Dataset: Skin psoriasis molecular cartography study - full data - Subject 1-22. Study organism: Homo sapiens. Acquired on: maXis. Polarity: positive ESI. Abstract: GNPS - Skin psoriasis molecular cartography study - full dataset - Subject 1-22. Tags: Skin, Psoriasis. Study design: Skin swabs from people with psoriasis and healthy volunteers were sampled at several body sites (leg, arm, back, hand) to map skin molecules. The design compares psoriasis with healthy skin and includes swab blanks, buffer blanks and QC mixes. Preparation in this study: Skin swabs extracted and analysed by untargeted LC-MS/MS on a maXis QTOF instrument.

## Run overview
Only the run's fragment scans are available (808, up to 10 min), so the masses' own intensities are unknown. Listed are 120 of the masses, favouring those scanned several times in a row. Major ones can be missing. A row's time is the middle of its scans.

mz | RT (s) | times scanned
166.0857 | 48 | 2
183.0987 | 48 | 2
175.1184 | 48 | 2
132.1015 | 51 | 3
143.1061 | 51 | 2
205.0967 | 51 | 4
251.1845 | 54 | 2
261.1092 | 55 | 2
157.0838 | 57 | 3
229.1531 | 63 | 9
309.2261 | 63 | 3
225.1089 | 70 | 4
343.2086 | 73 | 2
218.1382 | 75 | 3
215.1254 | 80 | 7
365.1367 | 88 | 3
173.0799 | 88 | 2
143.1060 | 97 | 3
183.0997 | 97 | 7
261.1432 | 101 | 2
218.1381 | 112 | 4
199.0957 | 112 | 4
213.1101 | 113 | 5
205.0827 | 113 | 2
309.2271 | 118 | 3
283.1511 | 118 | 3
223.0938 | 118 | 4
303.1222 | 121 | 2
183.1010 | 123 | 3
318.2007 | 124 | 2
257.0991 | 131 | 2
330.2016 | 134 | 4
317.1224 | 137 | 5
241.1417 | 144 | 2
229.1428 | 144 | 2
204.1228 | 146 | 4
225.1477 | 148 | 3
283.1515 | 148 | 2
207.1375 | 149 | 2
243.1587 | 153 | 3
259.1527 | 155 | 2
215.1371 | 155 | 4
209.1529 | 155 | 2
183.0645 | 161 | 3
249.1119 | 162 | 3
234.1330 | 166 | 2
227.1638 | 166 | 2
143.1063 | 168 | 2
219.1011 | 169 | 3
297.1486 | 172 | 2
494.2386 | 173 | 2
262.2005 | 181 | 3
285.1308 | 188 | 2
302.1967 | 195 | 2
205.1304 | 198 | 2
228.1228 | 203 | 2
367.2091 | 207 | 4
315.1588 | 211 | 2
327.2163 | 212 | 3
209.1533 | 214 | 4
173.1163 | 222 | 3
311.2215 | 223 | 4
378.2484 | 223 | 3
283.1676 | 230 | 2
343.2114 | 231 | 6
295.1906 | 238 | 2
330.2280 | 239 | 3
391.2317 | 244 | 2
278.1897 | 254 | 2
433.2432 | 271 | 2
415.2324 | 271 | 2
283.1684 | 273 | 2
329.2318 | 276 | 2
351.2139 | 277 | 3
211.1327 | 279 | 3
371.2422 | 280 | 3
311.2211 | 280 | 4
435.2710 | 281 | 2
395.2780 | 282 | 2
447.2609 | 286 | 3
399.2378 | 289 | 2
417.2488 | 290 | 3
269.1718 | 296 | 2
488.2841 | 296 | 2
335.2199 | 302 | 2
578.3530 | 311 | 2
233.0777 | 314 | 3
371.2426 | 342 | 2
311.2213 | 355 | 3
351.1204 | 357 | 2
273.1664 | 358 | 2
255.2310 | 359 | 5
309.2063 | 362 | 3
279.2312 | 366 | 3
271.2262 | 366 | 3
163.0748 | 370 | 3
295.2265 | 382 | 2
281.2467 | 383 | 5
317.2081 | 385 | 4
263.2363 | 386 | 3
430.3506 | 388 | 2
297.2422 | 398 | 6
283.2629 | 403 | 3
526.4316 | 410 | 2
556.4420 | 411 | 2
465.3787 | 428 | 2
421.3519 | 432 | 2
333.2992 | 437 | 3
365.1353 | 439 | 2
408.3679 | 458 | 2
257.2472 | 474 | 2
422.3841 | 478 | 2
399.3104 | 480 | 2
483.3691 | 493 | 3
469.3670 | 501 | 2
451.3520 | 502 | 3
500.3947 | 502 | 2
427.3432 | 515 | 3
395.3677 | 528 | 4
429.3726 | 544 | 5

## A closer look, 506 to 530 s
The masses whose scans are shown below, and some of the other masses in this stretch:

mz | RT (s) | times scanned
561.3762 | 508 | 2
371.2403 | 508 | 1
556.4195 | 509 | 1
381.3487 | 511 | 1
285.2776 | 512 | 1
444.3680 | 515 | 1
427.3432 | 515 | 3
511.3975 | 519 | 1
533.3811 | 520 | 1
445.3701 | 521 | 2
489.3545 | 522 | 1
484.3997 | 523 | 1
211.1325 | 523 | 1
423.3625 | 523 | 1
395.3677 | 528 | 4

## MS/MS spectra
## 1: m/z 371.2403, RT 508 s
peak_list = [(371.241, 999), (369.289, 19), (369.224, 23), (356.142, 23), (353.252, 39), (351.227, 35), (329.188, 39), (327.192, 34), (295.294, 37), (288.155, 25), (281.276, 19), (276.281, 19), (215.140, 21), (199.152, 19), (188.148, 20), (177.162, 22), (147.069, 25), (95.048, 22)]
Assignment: Tentative composition C18H36NaO6+. A better scan would help confirm this.

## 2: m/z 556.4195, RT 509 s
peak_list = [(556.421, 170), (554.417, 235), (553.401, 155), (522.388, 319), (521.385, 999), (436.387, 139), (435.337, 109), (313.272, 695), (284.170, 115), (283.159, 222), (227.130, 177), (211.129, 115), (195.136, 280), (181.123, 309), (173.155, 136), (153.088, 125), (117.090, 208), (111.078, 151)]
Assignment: Mass differences fit H2O + NH3 to 521.385. No confident formula. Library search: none.

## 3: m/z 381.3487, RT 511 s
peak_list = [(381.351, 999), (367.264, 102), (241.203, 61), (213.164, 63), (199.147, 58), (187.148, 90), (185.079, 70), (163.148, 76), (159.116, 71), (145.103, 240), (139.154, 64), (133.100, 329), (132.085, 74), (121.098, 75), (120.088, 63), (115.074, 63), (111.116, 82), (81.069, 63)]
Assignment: Small ions: 163.148 C12H19+, 159.116 C12H15+, 111.116 C8H15+, 81.069 C6H9+. No confident formula. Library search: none.

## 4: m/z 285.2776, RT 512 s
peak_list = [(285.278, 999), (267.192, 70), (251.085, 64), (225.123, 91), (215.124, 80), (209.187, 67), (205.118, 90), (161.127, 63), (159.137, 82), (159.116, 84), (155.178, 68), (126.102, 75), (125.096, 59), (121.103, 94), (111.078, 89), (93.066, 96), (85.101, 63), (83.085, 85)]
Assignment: Tentative composition C18H37O2+. A better scan would help confirm this.

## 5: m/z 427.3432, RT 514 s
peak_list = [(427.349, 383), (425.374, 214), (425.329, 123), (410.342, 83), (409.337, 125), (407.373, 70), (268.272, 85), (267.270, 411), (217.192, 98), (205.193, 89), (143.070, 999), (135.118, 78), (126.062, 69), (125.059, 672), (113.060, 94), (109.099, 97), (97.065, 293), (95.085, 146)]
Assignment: Tentative composition C25H47O5+. A better scan would help confirm this.
Annotated peaks: m/z 143.070 C7H11O3+; m/z 125.059 C7H9O2+; m/z 113.060 C6H9O2+; m/z 97.065 C6H9O+; m/z 95.085 C7H11+

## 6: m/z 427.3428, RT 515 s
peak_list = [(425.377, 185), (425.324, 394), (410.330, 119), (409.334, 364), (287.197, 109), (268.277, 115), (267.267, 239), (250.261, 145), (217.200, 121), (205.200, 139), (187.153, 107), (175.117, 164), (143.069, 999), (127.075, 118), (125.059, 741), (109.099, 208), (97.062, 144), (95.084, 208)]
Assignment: Formula candidates: C25H47O5+ 0.88. If right, neutral C25H46O5, [M+H]+. If C25H47O5+: peaks explained: 267.267 C18H35O+, 143.069 C7H11O3+, 127.075 C7H11O2+, 125.059 C7H9O2+, 95.084 C7H11+. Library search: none.

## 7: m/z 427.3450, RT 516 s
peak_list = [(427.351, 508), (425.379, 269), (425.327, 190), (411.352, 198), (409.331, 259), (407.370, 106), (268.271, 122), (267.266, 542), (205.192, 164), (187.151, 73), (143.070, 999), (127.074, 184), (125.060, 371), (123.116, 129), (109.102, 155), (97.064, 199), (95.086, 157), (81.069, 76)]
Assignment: Small ions: 123.116 C9H15+, 109.102 C8H13+, 95.086 C7H11+, 81.069 C6H9+. No confident formula. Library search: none.

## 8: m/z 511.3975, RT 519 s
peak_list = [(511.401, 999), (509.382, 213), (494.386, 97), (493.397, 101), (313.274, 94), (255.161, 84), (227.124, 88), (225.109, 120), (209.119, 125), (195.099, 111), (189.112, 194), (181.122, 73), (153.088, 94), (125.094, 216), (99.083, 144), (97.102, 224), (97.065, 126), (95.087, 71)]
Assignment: Small ions: 97.102 C7H13+, 97.065 C6H9O+. No confident formula. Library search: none.

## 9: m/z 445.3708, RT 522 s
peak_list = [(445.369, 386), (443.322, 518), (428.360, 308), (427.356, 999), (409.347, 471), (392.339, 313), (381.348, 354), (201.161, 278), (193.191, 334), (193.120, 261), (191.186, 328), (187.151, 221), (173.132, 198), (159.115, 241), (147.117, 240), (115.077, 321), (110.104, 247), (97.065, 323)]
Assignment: Tentative composition C29H49O3+. A better scan would help confirm this. Much of the strong signal is not assigned to this ion.

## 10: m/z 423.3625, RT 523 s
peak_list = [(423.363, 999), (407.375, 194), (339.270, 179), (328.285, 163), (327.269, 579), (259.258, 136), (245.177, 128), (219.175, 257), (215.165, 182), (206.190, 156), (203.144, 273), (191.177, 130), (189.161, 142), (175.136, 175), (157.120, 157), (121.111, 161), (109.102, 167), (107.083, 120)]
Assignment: Tentative composition C30H47O+.

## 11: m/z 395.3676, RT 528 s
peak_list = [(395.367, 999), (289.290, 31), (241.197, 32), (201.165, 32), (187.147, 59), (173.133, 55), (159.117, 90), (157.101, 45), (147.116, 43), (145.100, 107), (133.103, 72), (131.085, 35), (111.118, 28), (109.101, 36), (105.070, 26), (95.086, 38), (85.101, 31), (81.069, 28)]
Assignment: Tentative composition C29H47+. Likely class: Steroids and steroid derivatives.
Annotated peaks: m/z 395.367 C29H47+ (precursor); m/z 289.290 C21H37+ loss of C8H10; m/z 187.147 C14H19+; m/z 173.133 C13H17+; m/z 159.117 C12H15+; m/z 157.101 C12H13+; m/z 147.116 C11H15+; m/z 145.100 C11H13+; m/z 131.085 C10H11+; m/z 109.101 C8H13+; m/z 105.070 C8H9+; m/z 95.086 C7H11+; m/z 85.101 C6H13+; m/z 81.069 C6H9+
Structure candidates, most likely first: 0.19 Ikshusterol, CCC(CCC(C)C1CCC2C3C(O)C=C4CC(O)CCC4(C)C3CCC12C)C(C)C as [M+H-2H2O]+; 0.04 Stigmast-4-ene-3,6-diol, CCC(CCC(C)C1CCC2C3CC(O)C4=CC(O)CCC4(C)C3CCC12C)C(C)C as [M+H-2H2O]+; 0.04 CCC(CCC(C)C1CCC2C3C=CC4=CC=CCC4(C)C3CCC12C)C(C)C as [M+H]+; 0.73 not listed

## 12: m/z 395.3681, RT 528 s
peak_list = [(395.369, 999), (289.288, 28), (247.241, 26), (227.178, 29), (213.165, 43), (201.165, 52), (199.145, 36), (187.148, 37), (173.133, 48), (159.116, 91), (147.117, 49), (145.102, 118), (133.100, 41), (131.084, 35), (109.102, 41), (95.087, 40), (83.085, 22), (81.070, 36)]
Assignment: Tentative composition C29H47+. Likely class: Steroids and steroid derivatives.
Annotated peaks: m/z 395.369 C29H47+ (precursor); m/z 289.288 C21H37+ loss of C8H10; m/z 247.241 C18H31+ loss of C11H16; m/z 227.178 C17H23+ loss of C12H24; m/z 187.148 C14H19+; m/z 173.133 C13H17+; m/z 159.116 C12H15+; m/z 147.117 C11H15+; m/z 145.102 C11H13+; m/z 133.100 C10H13+; m/z 131.084 C10H11+; m/z 109.102 C8H13+; m/z 83.085 C6H11+; m/z 81.070 C6H9+
Structure candidates, most likely first: 0.19 Ikshusterol, CCC(CCC(C)C1CCC2C3C(O)C=C4CC(O)CCC4(C)C3CCC12C)C(C)C as [M+H-2H2O]+; 0.04 Stigmast-4-ene-3,6-diol, CCC(CCC(C)C1CCC2C3CC(O)C4=CC(O)CCC4(C)C3CCC12C)C(C)C as [M+H-2H2O]+; 0.04 CCC(CCC(C)C1CCC2C3C=CC4=CC=CCC4(C)C3CCC12C)C(C)C as [M+H]+; 0.73 not listed

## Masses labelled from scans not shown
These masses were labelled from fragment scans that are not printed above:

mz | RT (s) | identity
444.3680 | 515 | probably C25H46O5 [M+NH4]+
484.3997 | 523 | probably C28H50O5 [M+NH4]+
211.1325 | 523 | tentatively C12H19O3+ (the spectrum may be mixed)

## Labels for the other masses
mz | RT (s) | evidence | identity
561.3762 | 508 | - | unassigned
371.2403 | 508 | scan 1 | tentatively C18H36NaO6+
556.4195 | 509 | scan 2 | unassigned
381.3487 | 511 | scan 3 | unassigned
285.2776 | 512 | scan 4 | tentatively C18H37O2+
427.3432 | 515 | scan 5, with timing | probably [M+H]+ of the molecule that gives 444.3680 (C25H46O5)
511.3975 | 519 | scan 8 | unassigned
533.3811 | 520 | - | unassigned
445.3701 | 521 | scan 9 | tentatively C29H49O3+ (the spectrum may be mixed)
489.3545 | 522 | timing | probably [M+Na]+ of the molecule that gives 484.3997 (C28H50O5)
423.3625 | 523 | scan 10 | tentatively C30H47O+
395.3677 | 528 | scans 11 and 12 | tentatively C29H47+

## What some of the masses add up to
- At 515 s, 2 masses probably come from one molecule, C25H46O5: 444.3680 [M+NH4]+ and 427.3432 [M+H]+.
- At 523 s, 2 masses probably come from one molecule, C28H50O5: 484.3997 [M+NH4]+ and 489.3545 [M+Na]+.